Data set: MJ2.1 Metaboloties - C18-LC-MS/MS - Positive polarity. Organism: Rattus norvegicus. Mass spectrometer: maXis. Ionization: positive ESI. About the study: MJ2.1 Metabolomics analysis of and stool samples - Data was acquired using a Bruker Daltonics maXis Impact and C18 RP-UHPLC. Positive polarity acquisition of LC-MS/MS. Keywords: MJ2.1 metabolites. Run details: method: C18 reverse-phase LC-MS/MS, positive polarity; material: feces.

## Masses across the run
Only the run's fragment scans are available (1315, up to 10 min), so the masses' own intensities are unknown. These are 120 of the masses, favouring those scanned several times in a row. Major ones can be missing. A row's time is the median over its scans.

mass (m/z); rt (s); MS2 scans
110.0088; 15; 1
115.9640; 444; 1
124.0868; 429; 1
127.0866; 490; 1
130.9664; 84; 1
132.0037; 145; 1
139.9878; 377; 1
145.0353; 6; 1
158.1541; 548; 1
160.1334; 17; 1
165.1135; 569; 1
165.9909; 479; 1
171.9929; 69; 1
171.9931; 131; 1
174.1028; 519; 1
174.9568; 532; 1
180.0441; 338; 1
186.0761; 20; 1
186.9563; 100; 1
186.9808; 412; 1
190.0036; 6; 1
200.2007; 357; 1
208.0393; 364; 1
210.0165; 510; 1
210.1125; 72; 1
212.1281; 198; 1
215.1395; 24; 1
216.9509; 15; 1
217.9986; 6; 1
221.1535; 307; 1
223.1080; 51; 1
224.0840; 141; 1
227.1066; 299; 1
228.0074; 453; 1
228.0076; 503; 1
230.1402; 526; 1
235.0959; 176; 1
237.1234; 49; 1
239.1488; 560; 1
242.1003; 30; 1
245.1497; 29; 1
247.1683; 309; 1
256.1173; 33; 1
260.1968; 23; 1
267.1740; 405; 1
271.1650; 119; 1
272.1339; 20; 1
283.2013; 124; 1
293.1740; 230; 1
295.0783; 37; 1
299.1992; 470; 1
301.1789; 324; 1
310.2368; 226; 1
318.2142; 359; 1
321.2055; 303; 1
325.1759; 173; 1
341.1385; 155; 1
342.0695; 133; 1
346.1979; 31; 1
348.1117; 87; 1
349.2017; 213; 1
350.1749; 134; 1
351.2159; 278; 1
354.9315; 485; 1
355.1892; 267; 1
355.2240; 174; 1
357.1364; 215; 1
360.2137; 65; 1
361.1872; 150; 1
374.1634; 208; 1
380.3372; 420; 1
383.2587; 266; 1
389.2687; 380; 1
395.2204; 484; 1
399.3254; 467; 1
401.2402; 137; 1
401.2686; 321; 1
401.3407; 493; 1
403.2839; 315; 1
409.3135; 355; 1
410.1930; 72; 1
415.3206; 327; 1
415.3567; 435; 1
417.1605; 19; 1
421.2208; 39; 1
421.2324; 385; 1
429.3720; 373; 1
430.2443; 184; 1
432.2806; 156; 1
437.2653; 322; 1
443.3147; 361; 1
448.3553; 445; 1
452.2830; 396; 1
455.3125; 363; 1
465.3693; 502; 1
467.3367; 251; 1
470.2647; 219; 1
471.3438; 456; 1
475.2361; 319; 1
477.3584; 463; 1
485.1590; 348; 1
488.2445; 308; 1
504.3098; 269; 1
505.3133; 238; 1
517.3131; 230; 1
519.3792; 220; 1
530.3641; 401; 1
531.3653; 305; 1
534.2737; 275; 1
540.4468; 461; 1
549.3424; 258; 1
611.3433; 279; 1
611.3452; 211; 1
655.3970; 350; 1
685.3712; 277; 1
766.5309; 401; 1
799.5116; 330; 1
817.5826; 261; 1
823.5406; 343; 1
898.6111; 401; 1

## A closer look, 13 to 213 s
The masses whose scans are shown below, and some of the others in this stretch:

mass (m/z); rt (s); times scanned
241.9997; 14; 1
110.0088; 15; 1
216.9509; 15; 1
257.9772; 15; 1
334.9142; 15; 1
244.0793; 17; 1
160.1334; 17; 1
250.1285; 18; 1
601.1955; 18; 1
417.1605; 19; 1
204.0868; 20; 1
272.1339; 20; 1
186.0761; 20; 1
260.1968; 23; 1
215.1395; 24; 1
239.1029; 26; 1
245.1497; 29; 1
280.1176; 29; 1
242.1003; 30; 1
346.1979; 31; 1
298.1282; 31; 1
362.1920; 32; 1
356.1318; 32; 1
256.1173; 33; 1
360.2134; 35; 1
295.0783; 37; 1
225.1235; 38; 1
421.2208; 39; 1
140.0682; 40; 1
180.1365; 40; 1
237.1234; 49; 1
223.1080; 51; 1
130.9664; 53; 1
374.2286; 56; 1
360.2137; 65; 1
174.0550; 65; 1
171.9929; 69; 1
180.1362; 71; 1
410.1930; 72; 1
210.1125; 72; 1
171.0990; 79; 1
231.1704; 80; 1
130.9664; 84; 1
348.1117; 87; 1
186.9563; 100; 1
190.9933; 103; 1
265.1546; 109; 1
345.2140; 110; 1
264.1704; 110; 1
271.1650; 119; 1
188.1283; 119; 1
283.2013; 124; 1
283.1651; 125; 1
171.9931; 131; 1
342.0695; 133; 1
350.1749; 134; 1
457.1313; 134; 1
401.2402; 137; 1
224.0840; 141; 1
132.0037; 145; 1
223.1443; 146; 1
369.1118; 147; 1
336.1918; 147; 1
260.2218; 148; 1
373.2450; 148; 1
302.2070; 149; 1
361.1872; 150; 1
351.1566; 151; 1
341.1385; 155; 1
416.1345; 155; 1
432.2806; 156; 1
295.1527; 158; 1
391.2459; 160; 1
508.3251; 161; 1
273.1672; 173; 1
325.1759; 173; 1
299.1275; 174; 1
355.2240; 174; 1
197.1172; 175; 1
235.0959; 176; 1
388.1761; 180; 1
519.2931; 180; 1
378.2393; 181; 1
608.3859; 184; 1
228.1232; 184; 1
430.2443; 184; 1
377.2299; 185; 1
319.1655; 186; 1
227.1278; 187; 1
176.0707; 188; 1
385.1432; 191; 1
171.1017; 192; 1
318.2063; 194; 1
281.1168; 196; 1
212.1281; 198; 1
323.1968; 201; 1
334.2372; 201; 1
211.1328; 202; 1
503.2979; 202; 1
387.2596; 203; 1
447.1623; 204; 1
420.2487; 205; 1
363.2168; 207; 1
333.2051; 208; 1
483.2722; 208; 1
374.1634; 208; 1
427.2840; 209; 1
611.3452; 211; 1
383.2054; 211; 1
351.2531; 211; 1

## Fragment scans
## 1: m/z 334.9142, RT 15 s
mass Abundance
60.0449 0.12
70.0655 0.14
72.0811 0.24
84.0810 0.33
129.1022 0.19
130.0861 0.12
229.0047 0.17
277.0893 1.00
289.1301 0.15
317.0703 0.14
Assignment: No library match. No formula scored well. Small ions: 84.0810 C5H10N+, 72.0811 C4H10N+, 70.0655 C4H8N+, 60.0449 C2H6NO+.

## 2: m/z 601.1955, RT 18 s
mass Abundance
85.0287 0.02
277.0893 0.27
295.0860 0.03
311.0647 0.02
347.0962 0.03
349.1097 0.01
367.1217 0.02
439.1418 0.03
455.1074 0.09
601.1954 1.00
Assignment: Ion C21H38NaO18+, likely [M+Na]+ of C21H38O18; structure open. Class: Glycerolipids.
Peaks: m/z 601.1954 C21H38NaO18+ (precursor); m/z 439.1418 C15H28NaO13+ (loss of C6H10O5); m/z 367.1217 C12H24NaO11+; m/z 347.0962 C12H20NaO10+; m/z 277.0893 C9H18NaO8+; m/z 85.0287 C4H5O2+

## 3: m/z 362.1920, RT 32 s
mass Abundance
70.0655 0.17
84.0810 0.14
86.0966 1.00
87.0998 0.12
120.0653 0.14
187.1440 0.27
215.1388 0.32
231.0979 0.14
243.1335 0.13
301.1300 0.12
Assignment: Ion C15H28N3O7+, likely [M+H]+ of C15H27N3O7; structure open.
Peaks: m/z 243.1335 C11H19N2O4+ (loss of C4H9NO3); m/z 231.0979 C9H15N2O5+ (loss of C6H13NO2); m/z 215.1388 C10H19N2O3+ (loss of C5H9NO4); m/z 187.1440 C9H19N2O2+ (loss of C6H9NO5); m/z 120.0653 C4H10NO3+; m/z 86.0966 C5H12N+; m/z 84.0810 C5H10N+; m/z 70.0655 C4H8N+
Ranked candidates for C15H27N3O7 [M+H]+: Leu-Glu-Thr, CC(C)CC(N)C(=O)NC(CCC(=O)O)C(=O)NC(C(=O)O)C(C)O, p=9%; Ile-Glu-Thr, CCC(C)C(N)C(=O)NC(CCC(=O)O)C(=O)NC(C(=O)O)C(C)O, p=5%; Leu-Thr-Glu, CC(C)CC(N)C(=O)NC(C(=O)NC(CCC(=O)O)C(=O)O)C(C)O, p=4%; something else, p=82%

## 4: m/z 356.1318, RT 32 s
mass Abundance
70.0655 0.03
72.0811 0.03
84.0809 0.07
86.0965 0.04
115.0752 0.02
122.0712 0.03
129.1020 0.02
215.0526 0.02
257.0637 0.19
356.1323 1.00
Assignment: Ion formula probably C14H23NNaO8+. Another ion of the same compound would help confirm this.
Peaks: m/z 356.1323 C14H23NNaO8+ (precursor); m/z 257.0637 C9H14NaO7+ (loss of C5H9NO); m/z 215.0526 C7H12NaO6+ (loss of C7H11NO2); m/z 115.0752 C6H11O2+; m/z 86.0965 C5H12N+; m/z 84.0809 C5H10N+; m/z 72.0811 C4H10N+; m/z 70.0655 C4H8N+

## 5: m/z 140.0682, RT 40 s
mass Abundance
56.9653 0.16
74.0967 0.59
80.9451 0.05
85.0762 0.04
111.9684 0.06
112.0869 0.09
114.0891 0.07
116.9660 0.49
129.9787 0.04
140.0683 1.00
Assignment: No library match. No formula scored well.

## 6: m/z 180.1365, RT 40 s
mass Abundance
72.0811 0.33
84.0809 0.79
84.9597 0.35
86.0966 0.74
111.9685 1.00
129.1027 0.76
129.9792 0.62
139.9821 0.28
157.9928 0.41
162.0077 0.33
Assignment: Ion formula probably C11H18NO+. Much of the strong signal is not assigned to this ion.

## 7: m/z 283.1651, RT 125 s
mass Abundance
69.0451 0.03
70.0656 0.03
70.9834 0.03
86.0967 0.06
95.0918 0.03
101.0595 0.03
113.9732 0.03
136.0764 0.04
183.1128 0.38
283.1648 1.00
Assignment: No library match. Ranked ion formulas (unconfirmed): C14H23N2O4+, score 0.79. Top candidate: [M+H]+ of C14H22N2O4. Assuming C14H23N2O4+: assigned product ions: 183.1128 C9H15N2O2+, 136.0764 C8H10NO+, 101.0595 C5H9O2+, 86.0967 C5H12N+, 70.0656 C4H8N+, 69.0451 C3H5N2+.

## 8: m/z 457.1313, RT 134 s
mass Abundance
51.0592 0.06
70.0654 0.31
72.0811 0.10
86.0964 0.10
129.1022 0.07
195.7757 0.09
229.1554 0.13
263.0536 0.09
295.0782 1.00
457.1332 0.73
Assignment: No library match. No formula scored well. Neutral losses: C6H10O5 to 295.0782. Small ions: 86.0964 C5H12N+, 72.0811 C4H10N+, 70.0654 C4H8N+.

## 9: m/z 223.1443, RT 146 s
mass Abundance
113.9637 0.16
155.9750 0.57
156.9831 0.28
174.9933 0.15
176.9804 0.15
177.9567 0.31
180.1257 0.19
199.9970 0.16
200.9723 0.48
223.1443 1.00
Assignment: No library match. No formula scored well.

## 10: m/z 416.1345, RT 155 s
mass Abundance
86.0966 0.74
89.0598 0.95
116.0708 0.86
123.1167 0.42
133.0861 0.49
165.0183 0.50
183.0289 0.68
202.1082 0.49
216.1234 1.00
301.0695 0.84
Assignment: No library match. Ranked ion formulas (unconfirmed): C21H22NO8+, score 0.88. Assuming C21H22NO8+: fragment formulas: 301.0695 C16H13O6+, 202.1082 C9H16NO4+, 183.0289 C8H7O5+, 165.0183 C8H5O4+, 133.0861 C6H13O3+, 123.1167 C9H15+, 89.0598 C4H9O2+.

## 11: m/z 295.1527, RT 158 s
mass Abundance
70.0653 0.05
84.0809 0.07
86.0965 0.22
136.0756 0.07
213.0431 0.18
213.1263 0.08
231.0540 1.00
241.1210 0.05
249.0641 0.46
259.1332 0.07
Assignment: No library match. No formula scored well. Small ions: 86.0965 C5H12N+, 84.0809 C5H10N+, 70.0653 C4H8N+.

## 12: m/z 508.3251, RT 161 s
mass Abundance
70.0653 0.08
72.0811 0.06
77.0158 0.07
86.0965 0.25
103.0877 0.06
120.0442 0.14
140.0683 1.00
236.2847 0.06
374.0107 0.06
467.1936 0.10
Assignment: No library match. Ranked ion formulas (unconfirmed): C26H47NNaO7+, score 0.40. Small ions: 86.0965 C5H12N+, 72.0811 C4H10N+, 70.0653 C4H8N+.

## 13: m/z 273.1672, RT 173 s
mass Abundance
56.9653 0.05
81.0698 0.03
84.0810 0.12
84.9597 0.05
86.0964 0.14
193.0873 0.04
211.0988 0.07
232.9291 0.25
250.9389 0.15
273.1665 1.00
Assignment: Likely inorganic or metal-containing ion. This scan alone may not settle the call.

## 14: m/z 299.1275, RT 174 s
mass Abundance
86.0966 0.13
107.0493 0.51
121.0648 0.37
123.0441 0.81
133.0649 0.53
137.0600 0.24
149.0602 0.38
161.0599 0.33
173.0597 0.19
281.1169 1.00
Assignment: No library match. No formula scored well. Neutral losses: H2O to 281.1169. Small ions: 123.0441 C7H7O2+, 107.0493 C7H7O+, 86.0966 C5H12N+.

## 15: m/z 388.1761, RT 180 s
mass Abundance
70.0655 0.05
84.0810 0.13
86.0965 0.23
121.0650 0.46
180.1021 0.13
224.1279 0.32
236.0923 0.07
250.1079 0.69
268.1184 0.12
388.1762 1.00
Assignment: The ion is C21H26NO6+.
Peaks: m/z 388.1762 C21H26NO6+ (precursor); m/z 268.1184 C13H18NO5+ (loss of C8H8O); m/z 250.1079 C13H16NO4+ (loss of C8H10O2); m/z 236.0923 C12H14NO4+ (loss of C9H12O2); m/z 224.1279 C12H18NO3+ (loss of C9H8O3); m/z 180.1021 C10H14NO2+; m/z 121.0650 C8H9O+; m/z 86.0965 C5H12N+; m/z 84.0810 C5H10N+; m/z 70.0655 C4H8N+

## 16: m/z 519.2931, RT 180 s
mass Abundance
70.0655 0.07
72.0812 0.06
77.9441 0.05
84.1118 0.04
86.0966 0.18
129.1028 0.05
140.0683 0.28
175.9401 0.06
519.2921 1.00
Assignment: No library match. No formula scored well. Small ions: 129.1028 C6H13N2O+, 86.0966 C5H12N+, 72.0812 C4H10N+, 70.0655 C4H8N+.

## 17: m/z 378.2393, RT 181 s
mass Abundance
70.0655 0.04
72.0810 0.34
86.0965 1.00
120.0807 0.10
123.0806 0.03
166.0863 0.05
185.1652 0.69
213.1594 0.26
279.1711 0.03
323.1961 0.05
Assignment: Ion C20H32N3O4+, likely [M+H]+ of C20H31N3O4; structure open. Class: Polypeptides.
Peaks: m/z 323.1961 C17H27N2O4+ (loss of C3H5N); m/z 213.1594 C11H21N2O2+ (loss of C9H11NO2); m/z 185.1652 C10H21N2O+ (loss of C10H11NO3); m/z 166.0863 C9H12NO2+; m/z 120.0807 C8H10N+; m/z 86.0965 C5H12N+; m/z 72.0810 C4H10N+
Ranked candidates for C20H31N3O4 [M+H]+: Ile-Val-Phe, CCC(C)C(N)C(=O)NC(C(=O)NC(Cc1ccccc1)C(=O)O)C(C)C, p=44%; Leu-Val-Phe, CC(C)CC(N)C(=O)NC(C(=O)NC(Cc1ccccc1)C(=O)O)C(C)C, p=4%; Val-Ile-Phe, CCC(C)C(NC(=O)C(N)C(C)C)C(=O)NC(Cc1ccccc1)C(=O)O, p=3%; something else, p=49%

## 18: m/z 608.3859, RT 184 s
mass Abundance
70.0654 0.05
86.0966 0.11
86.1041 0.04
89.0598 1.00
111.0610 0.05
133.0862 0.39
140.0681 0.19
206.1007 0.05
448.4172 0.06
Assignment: Likely HO-PEG13-OH, OCCOCCOCCOCCOCCOCCOCCOCCOCCOCCOCCOCCOCCO (C26H54O14, [M+NH4]+).
Peaks: m/z 133.0862 C6H13O3+; m/z 89.0598 C4H9O2+
Ranked candidates for C26H54O14 [M+NH4]+: HO-PEG13-OH, OCCOCCOCCOCCOCCOCCOCCOCCOCCOCCOCCOCCOCCO, p=81%; something else, p=19%

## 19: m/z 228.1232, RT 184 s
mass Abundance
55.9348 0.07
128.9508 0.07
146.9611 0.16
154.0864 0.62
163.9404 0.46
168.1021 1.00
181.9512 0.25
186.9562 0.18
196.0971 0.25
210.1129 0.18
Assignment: Ion C11H18NO4+, likely [M+H]+ of C11H17NO4; structure open.
Peaks: m/z 210.1129 C11H16NO3+ (loss of H2O); m/z 196.0971 C10H14NO3+ (loss of CH4O); m/z 168.1021 C9H14NO2+ (loss of C2H4O2); m/z 154.0864 C8H12NO2+ (loss of C3H6O2)

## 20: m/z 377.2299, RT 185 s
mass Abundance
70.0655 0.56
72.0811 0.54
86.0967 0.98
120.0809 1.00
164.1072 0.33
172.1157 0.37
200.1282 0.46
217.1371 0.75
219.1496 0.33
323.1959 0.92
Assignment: Ion C17H33N2O7+, likely [M+H]+ of C17H32N2O7; structure open. This scan alone may not settle the call.
Peaks: m/z 323.1959 C17H27N2O4+ (loss of 3 H2O); m/z 200.1282 C10H18NO3+ (loss of C7H15NO4); m/z 164.1072 C10H14NO+; m/z 120.0809 C8H10N+; m/z 86.0967 C5H12N+; m/z 72.0811 C4H10N+; m/z 70.0655 C4H8N+

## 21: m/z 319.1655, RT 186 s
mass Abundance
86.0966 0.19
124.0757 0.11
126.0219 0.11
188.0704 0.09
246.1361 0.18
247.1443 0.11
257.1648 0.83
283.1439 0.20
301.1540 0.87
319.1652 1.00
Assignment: Ion C17H23N2O4+, likely [M+H]+ of C17H22N2O4; structure open.
Peaks: m/z 319.1652 C17H23N2O4+ (precursor); m/z 301.1540 C17H21N2O3+ (loss of H2O); m/z 283.1439 C17H19N2O2+ (loss of 2 H2O); m/z 257.1648 C16H21N2O+ (loss of CH2O3); m/z 247.1443 C14H19N2O2+ (loss of C3H4O2); m/z 246.1361 C14H18N2O2+•; m/z 188.0704 C11H10NO2+ (loss of C6H13NO2); m/z 124.0757 C7H10NO+ (loss of C10H13NO3); m/z 86.0966 C5H12N+

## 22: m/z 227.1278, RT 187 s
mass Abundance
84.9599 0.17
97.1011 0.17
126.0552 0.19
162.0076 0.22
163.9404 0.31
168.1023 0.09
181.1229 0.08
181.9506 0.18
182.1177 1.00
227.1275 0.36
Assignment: Ion formula probably C12H19O4+. This scan alone may not settle the call. Much of the strong signal is not assigned to this ion.

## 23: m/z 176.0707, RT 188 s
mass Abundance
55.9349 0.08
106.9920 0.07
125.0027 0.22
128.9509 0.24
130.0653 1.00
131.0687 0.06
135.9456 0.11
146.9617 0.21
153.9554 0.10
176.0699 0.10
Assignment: Best structure, with high confidence: Indole-3-acetic acid, O=C(O)Cc1c[nH]c2ccccc12 (C10H9NO2, [M+H]+).
Peaks: m/z 176.0699 C10H10NO2+ (precursor); m/z 130.0653 C9H8N+ indolylmethyl (quinolinium)
Ranked candidates for C10H9NO2 [M+H]+: Indole-3-acetic acid, O=C(O)Cc1c[nH]c2ccccc12, p=90%; something else, p=10%

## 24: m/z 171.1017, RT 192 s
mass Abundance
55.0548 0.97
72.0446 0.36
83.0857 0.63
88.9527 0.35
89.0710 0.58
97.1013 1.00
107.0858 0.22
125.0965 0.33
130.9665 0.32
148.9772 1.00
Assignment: The ion is C9H15O3+. Class: Lactones.
Peaks: m/z 125.0965 C8H13O+ (loss of CH2O2); m/z 107.0858 C8H11+ (loss of CH2O2 + H2O); m/z 97.1013 C7H13+ (loss of C2H2O3); m/z 83.0857 C6H11+ (loss of C3H4O3); m/z 55.0548 C4H7+ (loss of C5H8O3)

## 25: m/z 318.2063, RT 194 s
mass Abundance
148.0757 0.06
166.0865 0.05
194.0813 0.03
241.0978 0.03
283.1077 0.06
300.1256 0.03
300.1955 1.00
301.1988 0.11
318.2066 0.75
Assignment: The ion is C19H28NO3+.
Peaks: m/z 318.2066 C19H28NO3+ (precursor); m/z 300.1955 C19H26NO2+ (loss of H2O); m/z 166.0865 C9H12NO2+ (loss of C10H16O); m/z 148.0757 C9H10NO+ (loss of C10H18O2)

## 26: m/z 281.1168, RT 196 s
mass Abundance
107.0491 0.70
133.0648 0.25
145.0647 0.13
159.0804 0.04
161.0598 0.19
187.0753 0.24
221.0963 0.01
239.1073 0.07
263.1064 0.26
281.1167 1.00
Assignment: The ion is C18H17O3+.
Peaks: m/z 281.1167 C18H17O3+ (precursor); m/z 263.1064 C18H15O2+ (loss of H2O); m/z 239.1073 C16H15O2+ (loss of C2H2O); m/z 187.0753 C12H11O2+ (loss of C6H6O); m/z 161.0598 C10H9O2+ (loss of C8H8O); m/z 159.0804 C11H11O+ (loss of C7H6O2); m/z 145.0647 C10H9O+ (loss of C8H8O2); m/z 133.0648 C9H9O+ (loss of C9H8O2); m/z 107.0491 C7H7O+ (loss of C11H10O2)

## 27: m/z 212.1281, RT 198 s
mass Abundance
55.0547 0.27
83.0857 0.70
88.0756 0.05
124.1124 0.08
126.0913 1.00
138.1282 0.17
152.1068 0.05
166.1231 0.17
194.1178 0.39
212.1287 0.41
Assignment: The ion is C11H18NO3+.
Peaks: m/z 212.1287 C11H18NO3+ (precursor); m/z 194.1178 C11H16NO2+ (loss of H2O); m/z 166.1231 C10H16NO+ (loss of CH2O2); m/z 152.1068 C9H14NO+ (loss of C2H4O2); m/z 138.1282 C9H16N+ (loss of C2H2O3); m/z 126.0913 C7H12NO+ (loss of C4H6O2); m/z 124.1124 C8H14N+ (loss of C3H4O3); m/z 88.0756 C4H10NO+ (loss of C7H8O2); m/z 83.0857 C6H11+ (loss of C5H7NO3); m/z 55.0547 C4H7+ (loss of C7H11NO3)

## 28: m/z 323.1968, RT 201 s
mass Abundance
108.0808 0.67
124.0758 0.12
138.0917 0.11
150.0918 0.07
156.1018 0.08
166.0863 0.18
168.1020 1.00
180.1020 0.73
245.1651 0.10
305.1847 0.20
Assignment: Ion formula probably C17H27N2O4+.
Peaks: m/z 305.1847 C17H25N2O3+ (loss of H2O); m/z 245.1651 C15H21N2O+ (loss of C2H6O3); m/z 180.1020 C10H14NO2+ (loss of C7H13NO2); m/z 168.1020 C9H14NO2+ (loss of C8H13NO2); m/z 166.0863 C9H12NO2+ (loss of C8H15NO2); m/z 156.1018 C8H14NO2+ (loss of C9H13NO2); m/z 150.0918 C9H12NO+ (loss of C8H15NO3); m/z 138.0917 C8H12NO+ (loss of C9H15NO3); m/z 124.0758 C7H10NO+ (loss of C10H17NO3); m/z 108.0808 C7H10N+

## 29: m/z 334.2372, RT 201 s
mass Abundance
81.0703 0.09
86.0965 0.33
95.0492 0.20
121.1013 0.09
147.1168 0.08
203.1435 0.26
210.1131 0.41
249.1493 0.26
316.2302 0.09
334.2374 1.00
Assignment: The ion is C20H32NO3+.
Peaks: m/z 334.2374 C20H32NO3+ (precursor); m/z 249.1493 C15H21O3+ (loss of C5H11N); m/z 210.1131 C11H16NO3+ (loss of C9H16); m/z 203.1435 C14H19O+ (loss of C6H13NO2); m/z 147.1168 C11H15+ (loss of C9H17NO3); m/z 121.1013 C9H13+; m/z 95.0492 C6H7O+; m/z 81.0703 C6H9+

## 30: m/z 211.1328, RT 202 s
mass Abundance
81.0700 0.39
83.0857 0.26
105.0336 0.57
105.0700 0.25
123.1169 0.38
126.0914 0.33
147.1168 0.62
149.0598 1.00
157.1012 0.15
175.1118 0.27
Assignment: The ion is C12H19O3+.
Peaks: m/z 175.1118 C12H15O+ (loss of 2 H2O); m/z 157.1012 C12H13+ (loss of 3 H2O); m/z 149.0598 C9H9O2+; m/z 147.1168 C11H15+ (loss of CH2O2 + H2O); m/z 123.1169 C9H15+ (loss of C3H4O3); m/z 105.0700 C8H9+ (loss of C4H10O3); m/z 105.0336 C7H5O+; m/z 83.0857 C6H11+ (loss of C6H8O3); m/z 81.0700 C6H9+ (loss of C6H10O3)

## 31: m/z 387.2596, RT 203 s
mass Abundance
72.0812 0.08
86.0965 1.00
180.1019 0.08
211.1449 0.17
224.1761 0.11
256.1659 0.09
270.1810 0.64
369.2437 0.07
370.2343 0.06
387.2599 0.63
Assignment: Ion C18H35N4O5+, likely [M+H]+ of C18H34N4O5; structure open. Class: Carboxylic acids and derivatives.
Peaks: m/z 387.2599 C18H35N4O5+ (precursor); m/z 370.2343 C18H32N3O5+ (loss of NH3); m/z 270.1810 C13H24N3O3+ (loss of C5H11NO2); m/z 256.1659 C12H22N3O3+ (loss of C6H13NO2); m/z 224.1761 C12H22N3O+ (loss of C6H13NO4); m/z 211.1449 C11H19N2O2+ (loss of C7H16N2O3); m/z 180.1019 C10H14NO2+; m/z 86.0965 C5H12N+; m/z 72.0812 C4H10N+

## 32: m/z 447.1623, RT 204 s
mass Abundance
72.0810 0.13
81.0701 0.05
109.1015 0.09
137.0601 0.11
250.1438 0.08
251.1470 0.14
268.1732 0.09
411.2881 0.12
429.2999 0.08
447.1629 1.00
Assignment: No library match. No formula scored well. Small ions: 109.1015 C8H13+, 81.0701 C6H9+, 72.0810 C4H10N+.

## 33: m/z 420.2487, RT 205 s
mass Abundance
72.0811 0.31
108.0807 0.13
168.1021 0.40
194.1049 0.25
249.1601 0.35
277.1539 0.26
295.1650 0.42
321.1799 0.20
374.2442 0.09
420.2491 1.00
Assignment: The ion is C22H34N3O5+.
Peaks: m/z 420.2491 C22H34N3O5+ (precursor); m/z 374.2442 C21H32N3O3+ (loss of CH2O2); m/z 321.1799 C17H25N2O4+ (loss of C5H9NO); m/z 295.1650 C15H23N2O4+ (loss of C7H11NO); m/z 277.1539 C15H21N2O3+ (loss of C7H13NO2); m/z 249.1601 C14H21N2O2+ (loss of C8H13NO3); m/z 194.1049 C10H14N2O2+•; m/z 168.1021 C9H14NO2+; m/z 108.0807 C7H10N+; m/z 72.0811 C4H10N+

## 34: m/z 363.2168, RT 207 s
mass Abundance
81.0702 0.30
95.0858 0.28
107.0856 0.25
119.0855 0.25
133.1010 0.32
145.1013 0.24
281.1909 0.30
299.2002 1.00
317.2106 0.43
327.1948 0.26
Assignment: Ion C21H31O5+, likely [M+H]+ of C21H30O5; structure open.
Peaks: m/z 327.1948 C21H27O3+ (loss of 2 H2O); m/z 317.2106 C20H29O3+ (loss of CH2O2); m/z 299.2002 C20H27O2+ (loss of CH2O2 + H2O); m/z 281.1909 C20H25O+; m/z 145.1013 C11H13+; m/z 133.1010 C10H13+; m/z 119.0855 C9H11+; m/z 107.0856 C8H11+; m/z 95.0858 C7H11+; m/z 81.0702 C6H9+

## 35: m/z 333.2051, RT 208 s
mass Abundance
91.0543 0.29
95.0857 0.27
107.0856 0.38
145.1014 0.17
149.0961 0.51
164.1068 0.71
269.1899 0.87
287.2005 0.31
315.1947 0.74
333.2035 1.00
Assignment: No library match. No formula scored well. Neutral losses: H2O to 315.1947, CH2O2 to 287.2005, CH2O2 + H2O to 269.1899. Small ions: 145.1014 C11H13+, 107.0856 C8H11+, 95.0857 C7H11+, 91.0543 C7H7+.

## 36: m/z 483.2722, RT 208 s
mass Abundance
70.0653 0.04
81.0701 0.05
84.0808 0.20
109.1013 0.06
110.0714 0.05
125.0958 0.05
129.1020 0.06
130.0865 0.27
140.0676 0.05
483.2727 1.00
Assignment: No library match. No formula scored well. Small ions: 130.0865 C6H12NO2+, 109.1013 C8H13+, 84.0808 C5H10N+, 81.0701 C6H9+, 70.0653 C4H8N+.

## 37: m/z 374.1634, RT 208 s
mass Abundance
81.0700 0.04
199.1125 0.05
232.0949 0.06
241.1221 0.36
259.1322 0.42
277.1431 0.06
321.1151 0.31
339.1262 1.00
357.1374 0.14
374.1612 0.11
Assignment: Ion C17H28NO6S+, likely [M+NH4]+ of C17H24O6S; structure open.
Peaks: m/z 374.1612 C17H28NO6S+ (precursor); m/z 357.1374 C17H25O6S+ (loss of NH3); m/z 339.1262 C17H23O5S+ (loss of H2O + NH3); m/z 321.1151 C17H21O4S+ (loss of 2 H2O + NH3); m/z 277.1431 C16H21O4+; m/z 259.1322 C16H19O3+; m/z 241.1221 C16H17O2+; m/z 199.1125 C14H15O+; m/z 81.0700 C6H9+

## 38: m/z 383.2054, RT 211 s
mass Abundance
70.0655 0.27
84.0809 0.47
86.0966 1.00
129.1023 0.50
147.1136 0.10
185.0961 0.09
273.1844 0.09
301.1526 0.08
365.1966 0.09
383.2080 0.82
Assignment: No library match. Ranked ion formulas (unconfirmed): C14H32N4O6P+, score 0.22. Small ions: 129.1023 C6H13N2O+, 86.0966 C5H12N+, 84.0809 C5H10N+, 70.0655 C4H8N+.

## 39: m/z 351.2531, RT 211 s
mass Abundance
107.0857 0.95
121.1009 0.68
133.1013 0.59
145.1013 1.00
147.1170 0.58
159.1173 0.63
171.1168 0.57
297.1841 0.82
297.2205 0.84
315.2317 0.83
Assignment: Formula only (level 4): ion C21H35O4+; adduct uncertain.
Peaks: m/z 315.2317 C21H31O2+ (loss of 2 H2O); m/z 297.2205 C21H29O+ (loss of 3 H2O); m/z 171.1168 C13H15+; m/z 159.1173 C12H15+ (loss of C9H20O4); m/z 147.1170 C11H15+; m/z 145.1013 C11H13+; m/z 133.1013 C10H13+; m/z 121.1009 C9H13+; m/z 107.0857 C8H11+

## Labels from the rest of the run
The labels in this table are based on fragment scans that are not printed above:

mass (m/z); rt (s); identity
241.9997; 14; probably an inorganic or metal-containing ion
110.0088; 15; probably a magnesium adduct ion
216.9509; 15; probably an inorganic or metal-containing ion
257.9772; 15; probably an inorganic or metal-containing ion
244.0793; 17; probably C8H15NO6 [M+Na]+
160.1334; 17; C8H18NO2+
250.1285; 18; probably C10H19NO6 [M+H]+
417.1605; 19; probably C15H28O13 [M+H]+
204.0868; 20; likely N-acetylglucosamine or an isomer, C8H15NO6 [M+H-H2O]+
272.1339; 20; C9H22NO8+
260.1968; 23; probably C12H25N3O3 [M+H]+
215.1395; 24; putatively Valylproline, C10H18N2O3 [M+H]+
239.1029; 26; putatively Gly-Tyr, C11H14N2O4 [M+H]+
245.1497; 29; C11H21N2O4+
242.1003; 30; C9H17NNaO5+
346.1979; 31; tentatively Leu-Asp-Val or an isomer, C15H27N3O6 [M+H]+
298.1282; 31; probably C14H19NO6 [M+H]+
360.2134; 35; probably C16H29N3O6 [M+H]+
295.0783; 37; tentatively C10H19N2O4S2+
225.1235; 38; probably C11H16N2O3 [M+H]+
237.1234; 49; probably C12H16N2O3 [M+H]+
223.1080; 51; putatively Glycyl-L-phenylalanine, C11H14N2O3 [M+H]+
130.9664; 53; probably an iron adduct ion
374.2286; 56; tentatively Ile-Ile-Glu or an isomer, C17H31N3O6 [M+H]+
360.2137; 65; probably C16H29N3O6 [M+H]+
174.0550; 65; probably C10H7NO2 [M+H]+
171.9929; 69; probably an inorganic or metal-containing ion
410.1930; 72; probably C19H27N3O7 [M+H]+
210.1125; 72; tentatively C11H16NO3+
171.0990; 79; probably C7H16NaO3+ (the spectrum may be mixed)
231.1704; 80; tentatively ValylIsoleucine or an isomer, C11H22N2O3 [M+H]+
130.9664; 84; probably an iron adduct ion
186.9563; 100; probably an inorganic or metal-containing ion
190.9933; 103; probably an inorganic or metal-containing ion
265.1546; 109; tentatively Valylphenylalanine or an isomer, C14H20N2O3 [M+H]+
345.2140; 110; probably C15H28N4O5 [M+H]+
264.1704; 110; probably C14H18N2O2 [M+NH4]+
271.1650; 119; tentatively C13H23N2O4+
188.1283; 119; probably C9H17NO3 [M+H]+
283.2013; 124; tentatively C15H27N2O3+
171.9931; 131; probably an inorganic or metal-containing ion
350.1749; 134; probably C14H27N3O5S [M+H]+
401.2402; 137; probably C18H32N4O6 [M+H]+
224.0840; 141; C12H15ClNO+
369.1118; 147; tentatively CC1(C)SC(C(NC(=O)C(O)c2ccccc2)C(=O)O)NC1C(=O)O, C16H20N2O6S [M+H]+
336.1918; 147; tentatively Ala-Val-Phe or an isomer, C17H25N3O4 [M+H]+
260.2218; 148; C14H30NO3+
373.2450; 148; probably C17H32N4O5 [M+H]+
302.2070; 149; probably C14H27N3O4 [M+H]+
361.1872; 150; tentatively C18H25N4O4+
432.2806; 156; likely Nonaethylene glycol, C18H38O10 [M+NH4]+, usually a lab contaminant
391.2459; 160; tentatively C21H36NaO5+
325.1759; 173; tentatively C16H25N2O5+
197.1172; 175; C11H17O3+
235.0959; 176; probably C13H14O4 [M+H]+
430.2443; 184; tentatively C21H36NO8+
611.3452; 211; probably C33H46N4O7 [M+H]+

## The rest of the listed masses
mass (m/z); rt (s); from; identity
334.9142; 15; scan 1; unassigned
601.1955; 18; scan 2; probably C21H38O18 [M+Na]+
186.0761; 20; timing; probably [M+H-2H2O]+ of the molecule that gives 204.0868 (likely N-acetylglucosamine or an isomer)
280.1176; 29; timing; probably [M+H-H2O]+ of the molecule that gives 298.1282 (C14H19NO6)
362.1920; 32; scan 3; probably C15H27N3O7 [M+H]+
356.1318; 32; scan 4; tentatively C14H23NNaO8+
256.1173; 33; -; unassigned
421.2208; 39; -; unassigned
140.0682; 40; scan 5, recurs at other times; unassigned (perhaps background, or a peak's tail)
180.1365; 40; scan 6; tentatively C11H18NO+ (the spectrum may be mixed)
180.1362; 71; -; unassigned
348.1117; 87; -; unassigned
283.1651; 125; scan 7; unassigned
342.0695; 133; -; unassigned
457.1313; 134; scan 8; unassigned
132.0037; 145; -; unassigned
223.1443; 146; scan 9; unassigned
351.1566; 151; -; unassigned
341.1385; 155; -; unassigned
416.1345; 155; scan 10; unassigned
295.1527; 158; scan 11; unassigned
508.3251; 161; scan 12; unassigned
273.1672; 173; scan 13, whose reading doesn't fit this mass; unassigned
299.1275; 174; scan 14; unassigned
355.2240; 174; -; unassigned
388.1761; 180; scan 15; C21H26NO6+
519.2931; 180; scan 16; unassigned
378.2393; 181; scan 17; probably C20H31N3O4 [M+H]+
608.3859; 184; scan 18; likely HO-PEG13-OH, C26H54O14 [M+NH4]+, usually a lab contaminant
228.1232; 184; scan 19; probably C11H17NO4 [M+H]+
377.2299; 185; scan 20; probably C17H32N2O7 [M+H]+
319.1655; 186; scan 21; probably C17H22N2O4 [M+H]+
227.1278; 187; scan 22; tentatively C12H19O4+ (the spectrum may be mixed)
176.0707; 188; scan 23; Indole-3-acetic acid, C10H9NO2 [M+H]+
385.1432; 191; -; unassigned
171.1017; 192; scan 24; C9H15O3+
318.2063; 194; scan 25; C19H28NO3+
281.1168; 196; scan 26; C18H17O3+
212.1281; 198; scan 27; C11H18NO3+
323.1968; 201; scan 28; tentatively C17H27N2O4+
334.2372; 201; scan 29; C20H32NO3+
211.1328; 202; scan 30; C12H19O3+
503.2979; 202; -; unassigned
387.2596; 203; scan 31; probably C18H34N4O5 [M+H]+
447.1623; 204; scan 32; unassigned
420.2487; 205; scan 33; C22H34N3O5+
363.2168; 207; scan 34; probably C21H30O5 [M+H]+
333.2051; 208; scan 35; unassigned
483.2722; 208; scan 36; unassigned
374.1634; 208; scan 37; probably C17H24O6S [M+NH4]+
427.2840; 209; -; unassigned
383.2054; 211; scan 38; unassigned
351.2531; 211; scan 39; C21H35O4+

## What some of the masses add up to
- At 20 s, 2 masses probably come from one molecule, likely N-acetylglucosamine or an isomer (C8H15NO6): 204.0868 [M+H-H2O]+ and 186.0761 [M+H-2H2O]+.
- At 31 s, 2 masses probably come from one molecule, C14H19NO6: 298.1282 [M+H]+ and 280.1176 [M+H-H2O]+.